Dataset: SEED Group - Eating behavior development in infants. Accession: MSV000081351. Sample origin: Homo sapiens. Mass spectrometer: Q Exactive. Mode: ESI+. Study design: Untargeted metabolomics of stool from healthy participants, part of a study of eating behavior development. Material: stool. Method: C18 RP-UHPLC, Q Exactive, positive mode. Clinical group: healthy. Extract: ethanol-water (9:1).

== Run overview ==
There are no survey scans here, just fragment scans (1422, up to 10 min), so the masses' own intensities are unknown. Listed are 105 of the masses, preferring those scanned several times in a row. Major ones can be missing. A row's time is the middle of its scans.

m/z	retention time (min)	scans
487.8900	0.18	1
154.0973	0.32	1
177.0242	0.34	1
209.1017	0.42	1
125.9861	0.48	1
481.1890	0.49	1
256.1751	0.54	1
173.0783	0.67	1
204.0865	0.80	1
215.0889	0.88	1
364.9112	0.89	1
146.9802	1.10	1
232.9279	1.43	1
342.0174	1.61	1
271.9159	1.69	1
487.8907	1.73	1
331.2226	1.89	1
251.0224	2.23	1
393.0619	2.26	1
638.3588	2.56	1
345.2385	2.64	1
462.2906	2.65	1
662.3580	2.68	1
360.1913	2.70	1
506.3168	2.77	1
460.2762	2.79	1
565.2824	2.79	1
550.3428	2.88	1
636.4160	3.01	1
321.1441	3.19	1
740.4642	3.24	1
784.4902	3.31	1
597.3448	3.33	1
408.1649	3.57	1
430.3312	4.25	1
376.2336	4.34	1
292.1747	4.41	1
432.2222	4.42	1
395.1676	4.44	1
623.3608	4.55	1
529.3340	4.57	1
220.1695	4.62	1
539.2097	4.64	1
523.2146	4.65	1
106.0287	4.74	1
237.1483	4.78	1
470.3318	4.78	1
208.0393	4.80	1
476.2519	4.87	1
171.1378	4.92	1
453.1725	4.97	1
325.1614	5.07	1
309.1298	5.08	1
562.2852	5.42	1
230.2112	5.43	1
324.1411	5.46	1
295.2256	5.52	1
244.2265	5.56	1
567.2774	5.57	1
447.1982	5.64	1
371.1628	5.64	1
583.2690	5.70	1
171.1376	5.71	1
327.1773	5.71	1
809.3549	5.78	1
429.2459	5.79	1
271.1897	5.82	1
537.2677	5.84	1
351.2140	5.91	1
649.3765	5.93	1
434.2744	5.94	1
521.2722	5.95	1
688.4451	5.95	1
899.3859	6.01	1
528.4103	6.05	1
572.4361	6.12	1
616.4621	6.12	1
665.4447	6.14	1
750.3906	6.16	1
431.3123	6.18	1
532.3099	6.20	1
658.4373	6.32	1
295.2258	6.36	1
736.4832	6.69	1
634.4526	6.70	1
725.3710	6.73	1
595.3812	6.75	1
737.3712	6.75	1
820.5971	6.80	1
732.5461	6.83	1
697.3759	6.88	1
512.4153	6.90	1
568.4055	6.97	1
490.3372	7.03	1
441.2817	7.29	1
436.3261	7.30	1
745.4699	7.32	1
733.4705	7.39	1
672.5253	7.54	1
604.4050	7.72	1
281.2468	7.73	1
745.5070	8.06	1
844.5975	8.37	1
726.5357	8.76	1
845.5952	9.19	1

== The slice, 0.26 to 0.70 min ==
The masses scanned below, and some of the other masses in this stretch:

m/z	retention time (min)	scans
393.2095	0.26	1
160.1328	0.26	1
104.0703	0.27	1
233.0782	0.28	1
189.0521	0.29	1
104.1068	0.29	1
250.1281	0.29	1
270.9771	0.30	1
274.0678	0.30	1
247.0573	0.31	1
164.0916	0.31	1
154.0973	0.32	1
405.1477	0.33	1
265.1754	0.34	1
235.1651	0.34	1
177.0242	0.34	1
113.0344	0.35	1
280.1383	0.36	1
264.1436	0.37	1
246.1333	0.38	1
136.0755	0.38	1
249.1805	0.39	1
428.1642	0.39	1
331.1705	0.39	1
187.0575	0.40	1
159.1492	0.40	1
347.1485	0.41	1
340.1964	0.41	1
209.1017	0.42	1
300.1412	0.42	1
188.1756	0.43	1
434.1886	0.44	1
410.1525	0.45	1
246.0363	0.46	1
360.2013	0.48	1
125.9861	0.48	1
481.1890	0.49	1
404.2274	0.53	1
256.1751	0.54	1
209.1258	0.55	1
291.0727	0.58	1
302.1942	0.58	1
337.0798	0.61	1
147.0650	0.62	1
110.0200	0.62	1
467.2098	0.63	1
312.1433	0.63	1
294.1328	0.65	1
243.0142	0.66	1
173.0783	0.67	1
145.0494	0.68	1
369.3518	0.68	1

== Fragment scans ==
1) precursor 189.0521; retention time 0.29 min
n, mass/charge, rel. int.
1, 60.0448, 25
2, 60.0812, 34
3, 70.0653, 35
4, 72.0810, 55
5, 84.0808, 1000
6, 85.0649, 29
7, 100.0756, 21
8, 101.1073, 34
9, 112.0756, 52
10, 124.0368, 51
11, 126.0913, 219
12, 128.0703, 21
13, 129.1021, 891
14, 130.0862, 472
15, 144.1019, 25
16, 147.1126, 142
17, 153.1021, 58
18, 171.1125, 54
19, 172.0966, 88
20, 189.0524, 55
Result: By mass alone: 84.0808 C5H10N+, 72.0810 C4H10N+.

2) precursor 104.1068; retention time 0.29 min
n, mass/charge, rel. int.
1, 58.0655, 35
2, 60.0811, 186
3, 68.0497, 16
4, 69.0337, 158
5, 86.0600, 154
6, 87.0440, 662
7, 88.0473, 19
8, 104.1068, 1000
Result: The ion is C5H14NO+.

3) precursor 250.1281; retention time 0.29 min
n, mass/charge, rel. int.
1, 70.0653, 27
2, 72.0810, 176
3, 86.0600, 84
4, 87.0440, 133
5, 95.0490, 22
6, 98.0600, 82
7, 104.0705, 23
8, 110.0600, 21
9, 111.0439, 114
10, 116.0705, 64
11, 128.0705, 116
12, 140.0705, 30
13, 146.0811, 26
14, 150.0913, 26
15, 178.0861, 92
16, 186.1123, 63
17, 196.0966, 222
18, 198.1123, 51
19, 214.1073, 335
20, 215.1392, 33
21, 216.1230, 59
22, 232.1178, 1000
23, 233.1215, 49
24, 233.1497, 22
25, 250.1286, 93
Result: C10H20NO6+; most likely C10H19NO6 as [M+H]+. No structure assigned.
Fragment ions:
- 72.0810 C4H10N+
- 86.0600 C4H8NO+
- 87.0440 C4H7O2+
- 98.0600 C5H8NO+
- 111.0439 C6H7O2+
- 116.0705 C5H10NO2+
- 128.0705 C6H10NO2+
- 178.0861 C10H12NO2+
- 186.1123 C9H16NO3+ loss of CH2O2 + H2O
- 196.0966 C10H14NO3+ loss of 3 H2O
- 214.1073 C10H16NO4+ loss of 2 H2O
- 232.1178 C10H18NO5+ loss of H2O
- 250.1286 C10H20NO6+ (precursor)

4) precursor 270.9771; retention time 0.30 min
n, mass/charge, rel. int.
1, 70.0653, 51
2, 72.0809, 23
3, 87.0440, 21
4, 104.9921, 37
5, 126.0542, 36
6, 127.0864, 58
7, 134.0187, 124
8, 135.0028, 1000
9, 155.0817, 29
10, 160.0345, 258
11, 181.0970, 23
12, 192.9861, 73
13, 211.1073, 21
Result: By mass alone: 70.0653 C4H8N+. Tentative formulas, best first: C10H8ClN2OS2+, score 0.16.

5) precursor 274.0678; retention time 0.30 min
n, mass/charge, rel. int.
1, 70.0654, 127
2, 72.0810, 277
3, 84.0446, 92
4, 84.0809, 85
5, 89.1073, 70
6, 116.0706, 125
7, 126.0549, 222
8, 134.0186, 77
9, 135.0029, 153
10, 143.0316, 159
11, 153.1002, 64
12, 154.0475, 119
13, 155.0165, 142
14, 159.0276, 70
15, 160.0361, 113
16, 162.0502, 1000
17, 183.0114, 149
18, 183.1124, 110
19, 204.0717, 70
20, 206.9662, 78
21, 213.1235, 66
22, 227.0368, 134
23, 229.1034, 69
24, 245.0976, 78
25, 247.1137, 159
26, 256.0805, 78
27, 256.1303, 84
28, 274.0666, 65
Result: By mass alone: 116.0706 C5H10NO2+, 84.0809 C5H10N+, 84.0446 C4H6NO+, 72.0810 C4H10N+, 70.0654 C4H8N+.

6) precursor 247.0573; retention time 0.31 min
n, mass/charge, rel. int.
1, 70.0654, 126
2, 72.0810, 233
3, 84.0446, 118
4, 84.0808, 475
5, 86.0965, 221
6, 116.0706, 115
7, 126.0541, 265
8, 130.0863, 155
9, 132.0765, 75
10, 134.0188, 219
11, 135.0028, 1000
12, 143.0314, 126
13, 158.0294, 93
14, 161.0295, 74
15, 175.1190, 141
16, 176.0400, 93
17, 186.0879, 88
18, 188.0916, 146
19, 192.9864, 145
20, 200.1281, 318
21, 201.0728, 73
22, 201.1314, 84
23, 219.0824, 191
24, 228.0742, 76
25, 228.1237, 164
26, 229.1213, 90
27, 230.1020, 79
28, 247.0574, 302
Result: By mass alone: 116.0706 C5H10NO2+, 86.0965 C5H12N+, 84.0808 C5H10N+, 84.0446 C4H6NO+, 72.0810 C4H10N+, 70.0654 C4H8N+.

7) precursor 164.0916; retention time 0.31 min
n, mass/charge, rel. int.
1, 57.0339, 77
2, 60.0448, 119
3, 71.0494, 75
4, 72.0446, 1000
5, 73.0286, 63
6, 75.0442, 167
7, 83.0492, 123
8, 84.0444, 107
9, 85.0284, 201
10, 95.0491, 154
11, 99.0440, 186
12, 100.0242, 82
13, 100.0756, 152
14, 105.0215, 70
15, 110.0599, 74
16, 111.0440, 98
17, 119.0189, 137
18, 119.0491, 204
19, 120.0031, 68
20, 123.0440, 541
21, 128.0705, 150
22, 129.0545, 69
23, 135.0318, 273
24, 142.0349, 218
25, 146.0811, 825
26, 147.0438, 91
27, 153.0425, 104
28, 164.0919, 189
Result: C6H14NO4+; most likely C6H13NO4 as [M+H]+. No structure assigned. Likely class: Organooxygen compounds.
Fragment ions:
- 57.0339 C3H5O+
- 60.0448 C2H6NO+
- 71.0494 C4H7O+ loss of C2H7NO3
- 72.0446 C3H6NO+ loss of C3H8O3
- 73.0286 C3H5O2+ loss of C3H9NO2
- 75.0442 C3H7O2+ loss of C3H7NO2
- 83.0492 C5H7O+
- 84.0444 C4H6NO+
- 85.0284 C4H5O2+
- 99.0440 C5H7O2+
- 100.0756 C5H10NO+ loss of CH2O2 + H2O
- 110.0599 C6H8NO+ loss of 3 H2O
- 111.0440 C6H7O2+ loss of 2 H2O + NH3
- 128.0705 C6H10NO2+ loss of 2 H2O
- 129.0545 C6H9O3+ loss of H2O + NH3
- 146.0811 C6H12NO3+ loss of H2O
- 164.0919 C6H14NO4+ (precursor)

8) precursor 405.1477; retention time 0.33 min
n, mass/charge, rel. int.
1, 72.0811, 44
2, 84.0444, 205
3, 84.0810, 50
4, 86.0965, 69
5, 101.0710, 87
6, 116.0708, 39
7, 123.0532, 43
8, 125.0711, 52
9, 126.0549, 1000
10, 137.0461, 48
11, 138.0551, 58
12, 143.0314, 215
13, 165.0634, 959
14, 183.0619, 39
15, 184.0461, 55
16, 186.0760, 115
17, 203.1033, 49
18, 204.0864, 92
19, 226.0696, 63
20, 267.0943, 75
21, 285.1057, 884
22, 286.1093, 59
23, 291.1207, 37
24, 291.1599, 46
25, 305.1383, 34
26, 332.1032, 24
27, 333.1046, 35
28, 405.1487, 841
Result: Tentative formulas, best first: C20H25N2O5S+, score 0.70. The first would be C20H24N2O5S as [M+H]+. If C20H25N2O5S+: peaks explained: 291.1599 C17H23O4+, 285.1057 C16H17N2OS+, 267.0943 C16H15N2S+, 204.0864 C8H14NO5+, 203.1033 C8H15N2O4+, 186.0760 C8H12NO4+, 138.0551 C7H8NO2+, 126.0549 C6H8NO2+, 125.0711 C6H9N2O+, 101.0710 C4H9N2O+, 86.0965 C5H12N+, 84.0810 C5H10N+, 84.0444 C4H6NO+, 72.0811 C4H10N+.

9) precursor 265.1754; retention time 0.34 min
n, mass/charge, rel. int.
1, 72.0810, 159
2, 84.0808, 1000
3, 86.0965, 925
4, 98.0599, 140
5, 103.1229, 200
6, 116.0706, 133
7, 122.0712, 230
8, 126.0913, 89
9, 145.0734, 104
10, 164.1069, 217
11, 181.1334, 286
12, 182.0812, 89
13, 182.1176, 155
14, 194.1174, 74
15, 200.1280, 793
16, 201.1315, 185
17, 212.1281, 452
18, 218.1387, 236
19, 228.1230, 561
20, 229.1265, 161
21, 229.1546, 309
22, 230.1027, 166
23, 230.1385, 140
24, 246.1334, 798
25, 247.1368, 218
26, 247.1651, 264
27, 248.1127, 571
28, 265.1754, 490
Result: C11H25N2O5+; most likely C11H24N2O5 as [M+H]+. No structure assigned. Likely class: Organooxygen compounds.
Chance of each structure for C11H24N2O5 [M+H]+:
- NCCCCCNCC(=O)C(O)C(O)C(O)CO (in silico) 11%
- NCCCCCNC(C=O)C(O)C(O)C(O)CO (in silico) 3%
- something else 86%
Fragment ions:
- 72.0810 C4H10N+
- 84.0808 C5H10N+
- 86.0965 C5H12N+
- 98.0599 C5H8NO+
- 103.1229 C5H15N2+
- 116.0706 C5H10NO2+
- 126.0913 C7H12NO+
- 164.1069 C10H14NO+
- 181.1334 C10H17N2O+
- 182.1176 C10H16NO2+
- 194.1174 C11H16NO2+
- 200.1280 C10H18NO3+
- 212.1281 C11H18NO3+ loss of 2 H2O + NH3
- 218.1387 C10H20NO4+ loss of CH5NO
- 229.1546 C11H21N2O3+ loss of 2 H2O
- 230.1385 C11H20NO4+ loss of H2O + NH3
- 247.1651 C11H23N2O4+ loss of H2O
- 265.1754 C11H25N2O5+ (precursor)

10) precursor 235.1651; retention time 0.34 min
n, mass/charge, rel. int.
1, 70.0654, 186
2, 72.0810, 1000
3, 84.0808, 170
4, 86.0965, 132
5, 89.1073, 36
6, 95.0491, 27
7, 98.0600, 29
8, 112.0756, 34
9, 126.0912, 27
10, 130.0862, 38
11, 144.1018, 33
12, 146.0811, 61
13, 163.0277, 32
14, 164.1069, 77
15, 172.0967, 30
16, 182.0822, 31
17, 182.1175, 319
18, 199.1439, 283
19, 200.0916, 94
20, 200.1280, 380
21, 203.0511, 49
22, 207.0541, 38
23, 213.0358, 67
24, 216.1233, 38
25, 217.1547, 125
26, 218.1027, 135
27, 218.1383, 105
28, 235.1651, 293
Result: C10H23N2O4+; most likely C10H22N2O4 as [M+H]+. No structure assigned. Likely class: Organooxygen compounds.
Chance of each structure for C10H22N2O4 [M+H]+:
- CC(O)C(O)C(O)C(=O)CNCCCCN (in silico) 6%
- CC1OC(O)C(NCCCCN)C(O)C1O (in silico) 6%
- CC1OC(NCCCCN)C(O)C(O)C1O (in silico) 3%
- something else 85%
Fragment ions:
- 70.0654 C4H8N+
- 72.0810 C4H10N+
- 84.0808 C5H10N+
- 86.0965 C5H12N+
- 146.0811 C6H12NO3+ loss of C4H11NO
- 164.1069 C10H14NO+
- 182.1175 C10H16NO2+ loss of 2 H2O + NH3
- 199.1439 C10H19N2O2+ loss of 2 H2O
- 200.1280 C10H18NO3+ loss of H2O + NH3
- 217.1547 C10H21N2O3+ loss of H2O
- 218.1383 C10H20NO4+ loss of NH3
- 235.1651 C10H23N2O4+ (precursor)

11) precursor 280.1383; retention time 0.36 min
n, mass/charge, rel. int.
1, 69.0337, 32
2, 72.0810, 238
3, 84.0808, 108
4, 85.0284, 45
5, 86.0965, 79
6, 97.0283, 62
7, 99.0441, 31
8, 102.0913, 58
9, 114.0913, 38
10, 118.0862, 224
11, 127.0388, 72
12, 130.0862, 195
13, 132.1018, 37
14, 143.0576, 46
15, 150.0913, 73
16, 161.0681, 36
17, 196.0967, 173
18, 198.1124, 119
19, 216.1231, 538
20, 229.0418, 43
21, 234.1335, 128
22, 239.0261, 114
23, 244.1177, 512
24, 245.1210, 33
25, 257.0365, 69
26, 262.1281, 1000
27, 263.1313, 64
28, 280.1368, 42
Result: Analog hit: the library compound | CC(C)(C)C(N)C(=O)OCC(=O)C(O)C(O)C(O)CO | [M+H]+ | delta -14.0157 | -CH2. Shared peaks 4, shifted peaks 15. Ion C11H22NO7+, neutral C11H21NO7. The link is tentative.
Fragment ions:
- 72.0810 C4H10N+
- 84.0808 C5H10N+
- 85.0284 C4H5O2+
- 86.0965 C5H12N+
- 97.0283 C5H5O2+
- 102.0913 C5H12NO+
- 114.0913 C6H12NO+
- 118.0862 C5H12NO2+
- 130.0862 C6H12NO2+
- 132.1018 C6H14NO2+
- 150.0913 C9H12NO+
- 196.0967 C10H14NO3+
- 198.1124 C10H16NO3+
- 216.1231 C10H18NO4+ loss of CH2O2 + H2O
- 234.1335 C10H20NO5+ loss of CH2O2
- 244.1177 C11H18NO5+ loss of 2 H2O
- 262.1281 C11H20NO6+ loss of H2O
- 280.1368 C11H22NO7+ (precursor)

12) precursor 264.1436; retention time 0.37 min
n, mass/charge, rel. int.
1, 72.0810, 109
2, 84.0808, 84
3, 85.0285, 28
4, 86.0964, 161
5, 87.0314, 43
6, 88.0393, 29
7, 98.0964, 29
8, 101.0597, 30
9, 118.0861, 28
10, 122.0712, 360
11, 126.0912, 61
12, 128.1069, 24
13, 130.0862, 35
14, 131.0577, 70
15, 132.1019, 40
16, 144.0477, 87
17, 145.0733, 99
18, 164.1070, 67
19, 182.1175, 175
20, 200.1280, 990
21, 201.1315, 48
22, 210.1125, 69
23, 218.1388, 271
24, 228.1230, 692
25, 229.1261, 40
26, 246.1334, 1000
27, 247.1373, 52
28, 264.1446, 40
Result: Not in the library, but it fragments like a known compound (CC(C)CC(NC(C=O)C(O)C(O)C(O)CO)C(=O)O) offset by -30.0106 = -CH2O. (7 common, 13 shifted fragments) That gives C11H21NO6 ([M+H]+). The scaffold is a hypothesis.
Fragment ions:
- 85.0285 C4H5O2+
- 86.0964 C5H12N+
- 88.0393 C3H6NO2+
- 98.0964 C6H12N+
- 128.1069 C7H14NO+
- 132.1019 C6H14NO2+
- 164.1070 C10H14NO+
- 182.1175 C10H16NO2+
- 200.1280 C10H18NO3+ loss of CH2O2 + H2O
- 210.1125 C11H16NO3+ loss of 3 H2O
- 218.1388 C10H20NO4+ loss of CH2O2
- 228.1230 C11H18NO4+ loss of 2 H2O
- 246.1334 C11H20NO5+ loss of H2O
- 264.1446 C11H22NO6+ (precursor)

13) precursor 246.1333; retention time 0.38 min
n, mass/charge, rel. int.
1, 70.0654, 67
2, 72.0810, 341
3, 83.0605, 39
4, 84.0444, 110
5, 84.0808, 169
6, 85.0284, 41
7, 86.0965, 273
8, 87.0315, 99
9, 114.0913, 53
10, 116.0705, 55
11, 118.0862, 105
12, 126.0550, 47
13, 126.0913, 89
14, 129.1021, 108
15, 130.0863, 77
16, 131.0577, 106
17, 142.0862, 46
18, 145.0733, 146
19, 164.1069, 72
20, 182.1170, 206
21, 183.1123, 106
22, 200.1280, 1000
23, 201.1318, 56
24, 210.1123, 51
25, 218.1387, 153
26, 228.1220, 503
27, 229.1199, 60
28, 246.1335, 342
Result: Appears at about the same time as scan 12, and together they fit one molecule, C11H21NO6, as [M+H]+ there and [M+H-H2O]+ here. The ion is then C11H20NO5+.
Fragment ions:
- 70.0654 C4H8N+
- 72.0810 C4H10N+
- 84.0444 C4H6NO+
- 84.0808 C5H10N+
- 85.0284 C4H5O2+
- 86.0965 C5H12N+
- 114.0913 C6H12NO+
- 116.0705 C5H10NO2+
- 118.0862 C5H12NO2+
- 126.0550 C6H8NO2+
- 126.0913 C7H12NO+
- 130.0863 C6H12NO2+
- 142.0862 C7H12NO2+
- 164.1069 C10H14NO+
- 182.1170 C10H16NO2+ loss of CH2O2 + H2O
- 200.1280 C10H18NO3+ loss of CH2O2
- 210.1123 C11H16NO3+ loss of 2 H2O
- 218.1387 C10H20NO4+ loss of CO
- 228.1220 C11H18NO4+ loss of H2O
- 246.1335 C11H20NO5+ (precursor)

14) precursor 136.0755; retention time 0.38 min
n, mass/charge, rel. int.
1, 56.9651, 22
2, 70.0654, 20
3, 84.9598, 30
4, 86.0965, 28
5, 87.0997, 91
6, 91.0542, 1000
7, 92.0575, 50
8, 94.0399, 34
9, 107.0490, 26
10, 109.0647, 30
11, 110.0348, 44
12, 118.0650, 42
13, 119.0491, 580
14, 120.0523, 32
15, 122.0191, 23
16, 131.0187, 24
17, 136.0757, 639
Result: The ion is C8H10NO+.
Fragment ions:
- 91.0542 C7H7+ loss of CH3NO
- 118.0650 C8H8N+ loss of H2O
- 119.0491 C8H7O+ loss of NH3
- 136.0757 C8H10NO+ (precursor)

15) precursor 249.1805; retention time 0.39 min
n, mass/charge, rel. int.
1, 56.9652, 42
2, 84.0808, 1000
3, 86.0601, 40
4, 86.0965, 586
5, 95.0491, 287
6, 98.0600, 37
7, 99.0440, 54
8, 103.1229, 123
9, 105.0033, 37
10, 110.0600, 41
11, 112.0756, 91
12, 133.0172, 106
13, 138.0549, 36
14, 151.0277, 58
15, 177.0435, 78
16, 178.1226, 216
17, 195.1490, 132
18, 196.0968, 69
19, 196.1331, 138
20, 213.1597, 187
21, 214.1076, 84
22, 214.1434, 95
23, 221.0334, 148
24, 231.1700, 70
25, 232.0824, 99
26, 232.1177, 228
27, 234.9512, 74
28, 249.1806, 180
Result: C11H25N2O4+; most likely C11H24N2O4 as [M+H]+. No structure assigned.
Fragment ions:
- 84.0808 C5H10N+
- 86.0965 C5H12N+
- 95.0491 C6H7O+
- 99.0440 C5H7O2+
- 103.1229 C5H15N2+
- 110.0600 C6H8NO+
- 112.0756 C6H10NO+
- 178.1226 C11H16NO+
- 195.1490 C11H19N2O+ loss of 3 H2O
- 196.1331 C11H18NO2+ loss of 2 H2O + NH3
- 213.1597 C11H21N2O2+ loss of 2 H2O
- 214.1434 C11H20NO3+ loss of H2O + NH3
- 231.1700 C11H23N2O3+ loss of H2O
- 249.1806 C11H25N2O4+ (precursor)

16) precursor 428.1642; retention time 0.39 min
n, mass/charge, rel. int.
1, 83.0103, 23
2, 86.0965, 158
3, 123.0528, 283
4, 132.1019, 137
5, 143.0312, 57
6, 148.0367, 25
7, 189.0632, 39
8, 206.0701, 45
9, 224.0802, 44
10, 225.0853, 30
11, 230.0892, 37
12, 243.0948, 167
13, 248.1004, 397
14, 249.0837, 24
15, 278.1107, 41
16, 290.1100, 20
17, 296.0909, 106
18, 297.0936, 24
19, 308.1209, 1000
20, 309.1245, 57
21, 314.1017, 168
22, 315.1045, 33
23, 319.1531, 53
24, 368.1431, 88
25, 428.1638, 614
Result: Mass differences fit C6H12O6 to 248.1004. By mass alone: 86.0965 C5H12N+.

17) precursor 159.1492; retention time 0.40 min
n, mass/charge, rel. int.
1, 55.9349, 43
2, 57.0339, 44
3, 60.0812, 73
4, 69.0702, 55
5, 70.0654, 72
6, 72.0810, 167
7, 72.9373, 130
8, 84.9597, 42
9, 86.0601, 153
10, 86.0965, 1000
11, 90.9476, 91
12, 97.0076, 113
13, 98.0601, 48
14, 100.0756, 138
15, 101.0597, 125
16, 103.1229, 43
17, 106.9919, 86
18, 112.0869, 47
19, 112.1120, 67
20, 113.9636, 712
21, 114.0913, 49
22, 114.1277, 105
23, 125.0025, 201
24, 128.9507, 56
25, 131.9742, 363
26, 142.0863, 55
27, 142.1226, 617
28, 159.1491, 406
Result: C8H19N2O+; most likely C8H18N2O as [M+H]+. No structure assigned. Likely class: Carboxylic acids and derivatives.
Fragment ions:
- 57.0339 C3H5O+
- 60.0812 C3H10N+ loss of C5H9NO
- 69.0702 C5H9+ loss of C3H10N2O
- 70.0654 C4H8N+ loss of C4H11NO
- 72.0810 C4H10N+ loss of C4H9NO
- 86.0601 C4H8NO+ loss of C4H11N
- 86.0965 C5H12N+ loss of C3H7NO
- 100.0756 C5H10NO+ loss of C3H9N
- 103.1229 C5H15N2+ loss of C3H4O
- 112.1120 C7H14N+ loss of CH5NO
- 114.0913 C6H12NO+ loss of C2H7N
- 114.1277 C7H16N+ loss of CH3NO
- 142.1226 C8H16NO+ loss of NH3
- 159.1491 C8H19N2O+ (precursor)

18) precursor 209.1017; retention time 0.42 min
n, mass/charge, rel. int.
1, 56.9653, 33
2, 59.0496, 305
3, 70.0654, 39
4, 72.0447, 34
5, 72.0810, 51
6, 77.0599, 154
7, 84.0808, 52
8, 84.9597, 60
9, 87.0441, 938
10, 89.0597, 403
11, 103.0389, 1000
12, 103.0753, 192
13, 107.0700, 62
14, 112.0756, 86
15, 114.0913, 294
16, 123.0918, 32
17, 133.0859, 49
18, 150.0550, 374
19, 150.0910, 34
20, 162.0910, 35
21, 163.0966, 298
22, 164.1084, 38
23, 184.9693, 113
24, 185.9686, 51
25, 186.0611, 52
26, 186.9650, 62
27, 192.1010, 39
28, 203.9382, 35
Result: The ion is C8H17O6+.
Fragment ions:
- 59.0496 C3H7O+
- 77.0599 C3H9O2+
- 87.0441 C4H7O2+
- 89.0597 C4H9O2+
- 103.0389 C4H7O3+
- 103.0753 C5H11O2+
- 107.0700 C4H11O3+
- 163.0966 C7H15O4+ loss of CH2O2

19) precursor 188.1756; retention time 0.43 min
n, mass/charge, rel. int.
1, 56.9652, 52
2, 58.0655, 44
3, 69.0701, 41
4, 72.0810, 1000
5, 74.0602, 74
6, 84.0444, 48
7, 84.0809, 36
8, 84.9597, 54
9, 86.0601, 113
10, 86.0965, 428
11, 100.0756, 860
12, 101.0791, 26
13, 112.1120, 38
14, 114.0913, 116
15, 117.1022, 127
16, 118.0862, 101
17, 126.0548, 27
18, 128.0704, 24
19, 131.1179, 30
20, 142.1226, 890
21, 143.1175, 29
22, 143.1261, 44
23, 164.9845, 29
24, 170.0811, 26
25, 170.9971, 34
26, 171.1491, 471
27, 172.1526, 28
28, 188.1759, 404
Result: Level 3: C9H21N3O | [M+H]+ | N1-Acetylspermidine or isomer | CC(=O)NCCCNCCCCN. Compound class: Organic acids and derivatives / Carboximidic acids and derivatives.
Fragment ions:
- 58.0655 C3H8N+
- 69.0701 C5H9+
- 72.0810 C4H10N+
- 84.0444 C4H6NO+
- 84.0809 C5H10N+
- 86.0601 C4H8NO+
- 86.0965 C5H12N+
- 100.0756 C5H10NO+ loss of C4H12N2
- 112.1120 C7H14N+ loss of C2H8N2O
- 114.0913 C6H12NO+ loss of C3H10N2
- 117.1022 C5H13N2O+ loss of C4H9N
- 131.1179 C6H15N2O+ loss of C3H7N
- 142.1226 C8H16NO+ loss of CH6N2
- 143.1175 C7H15N2O+ loss of C2H7N
- 171.1491 C9H19N2O+ loss of NH3
- 188.1759 C9H22N3O+ (precursor)

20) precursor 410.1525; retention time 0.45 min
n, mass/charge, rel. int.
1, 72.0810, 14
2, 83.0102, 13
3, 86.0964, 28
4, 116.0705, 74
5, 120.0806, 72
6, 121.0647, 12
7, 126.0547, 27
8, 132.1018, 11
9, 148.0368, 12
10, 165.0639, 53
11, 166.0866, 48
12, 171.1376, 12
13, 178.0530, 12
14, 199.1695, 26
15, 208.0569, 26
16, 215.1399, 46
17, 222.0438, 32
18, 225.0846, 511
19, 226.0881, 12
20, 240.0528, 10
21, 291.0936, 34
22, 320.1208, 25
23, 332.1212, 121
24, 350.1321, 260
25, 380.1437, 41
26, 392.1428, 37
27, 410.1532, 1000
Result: Mass differences fit C2H4O2 to 350.1321. By mass alone: 120.0806 C8H10N+, 116.0705 C5H10NO2+, 86.0964 C5H12N+.

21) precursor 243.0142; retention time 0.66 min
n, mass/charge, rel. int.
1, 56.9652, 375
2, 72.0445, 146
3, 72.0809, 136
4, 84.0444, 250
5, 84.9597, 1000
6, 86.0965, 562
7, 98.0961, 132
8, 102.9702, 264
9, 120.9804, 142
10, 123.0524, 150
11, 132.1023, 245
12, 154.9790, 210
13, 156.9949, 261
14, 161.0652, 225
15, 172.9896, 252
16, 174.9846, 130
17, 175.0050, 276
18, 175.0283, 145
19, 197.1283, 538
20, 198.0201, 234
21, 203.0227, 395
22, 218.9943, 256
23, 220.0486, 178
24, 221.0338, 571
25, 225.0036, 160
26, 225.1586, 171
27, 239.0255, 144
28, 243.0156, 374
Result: Mass differences fit H2O to 225.0036.

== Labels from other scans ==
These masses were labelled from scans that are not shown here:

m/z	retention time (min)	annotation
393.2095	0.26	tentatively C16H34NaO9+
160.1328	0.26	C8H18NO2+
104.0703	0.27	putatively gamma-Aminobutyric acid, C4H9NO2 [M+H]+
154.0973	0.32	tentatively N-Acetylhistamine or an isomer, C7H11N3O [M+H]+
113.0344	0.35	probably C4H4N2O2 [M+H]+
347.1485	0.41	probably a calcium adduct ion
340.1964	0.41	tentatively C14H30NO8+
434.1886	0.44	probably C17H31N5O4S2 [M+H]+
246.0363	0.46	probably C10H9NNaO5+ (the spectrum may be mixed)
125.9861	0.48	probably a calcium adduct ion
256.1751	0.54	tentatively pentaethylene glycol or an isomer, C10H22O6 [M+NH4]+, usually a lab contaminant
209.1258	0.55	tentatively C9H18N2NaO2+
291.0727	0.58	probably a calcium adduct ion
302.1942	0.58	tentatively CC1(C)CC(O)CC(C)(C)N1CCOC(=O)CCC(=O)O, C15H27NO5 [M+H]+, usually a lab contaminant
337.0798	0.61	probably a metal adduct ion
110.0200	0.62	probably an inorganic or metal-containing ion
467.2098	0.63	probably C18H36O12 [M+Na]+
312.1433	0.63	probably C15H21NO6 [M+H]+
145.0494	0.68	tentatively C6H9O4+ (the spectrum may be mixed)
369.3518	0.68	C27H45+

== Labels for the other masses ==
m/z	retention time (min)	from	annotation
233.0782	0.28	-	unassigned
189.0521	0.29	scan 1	unassigned
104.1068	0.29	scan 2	probably C5H14NO+
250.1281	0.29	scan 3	probably C10H19NO6 [M+H]+
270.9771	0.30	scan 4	unassigned
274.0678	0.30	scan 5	unassigned
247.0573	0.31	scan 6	unassigned
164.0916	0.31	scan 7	probably C6H13NO4 [M+H]+
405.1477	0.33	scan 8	unassigned
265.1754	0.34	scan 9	probably C11H24N2O5 [M+H]+
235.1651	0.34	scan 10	probably C10H22N2O4 [M+H]+
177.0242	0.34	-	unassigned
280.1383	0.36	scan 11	probably C11H21NO7 [M+H]+
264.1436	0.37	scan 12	probably C11H21NO6 [M+H]+
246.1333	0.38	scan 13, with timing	probably [M+H-H2O]+ of the molecule that gives 264.1436 (C11H21NO6)
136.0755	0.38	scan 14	C8H10NO+
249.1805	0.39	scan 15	probably C11H24N2O4 [M+H]+
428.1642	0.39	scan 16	unassigned
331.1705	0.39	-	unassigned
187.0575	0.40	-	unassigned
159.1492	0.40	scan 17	probably C8H18N2O [M+H]+
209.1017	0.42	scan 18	C8H17O6+
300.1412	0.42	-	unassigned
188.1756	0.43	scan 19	tentatively N1-Acetylspermidine or an isomer, C9H21N3O [M+H]+
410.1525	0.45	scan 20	unassigned
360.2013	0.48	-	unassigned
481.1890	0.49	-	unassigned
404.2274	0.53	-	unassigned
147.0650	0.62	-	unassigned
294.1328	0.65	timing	probably [M+H-H2O]+ of the molecule that gives 312.1433 (C15H21NO6)
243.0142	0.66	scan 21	unassigned
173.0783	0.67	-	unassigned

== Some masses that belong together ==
- At 0.37 min, 2 masses probably come from one molecule, C11H21NO6: 264.1436 [M+H]+ and 246.1333 [M+H-H2O]+.
- At 0.63 min, 2 masses probably come from one molecule, C15H21NO6: 312.1433 [M+H]+ and 294.1328 [M+H-H2O]+.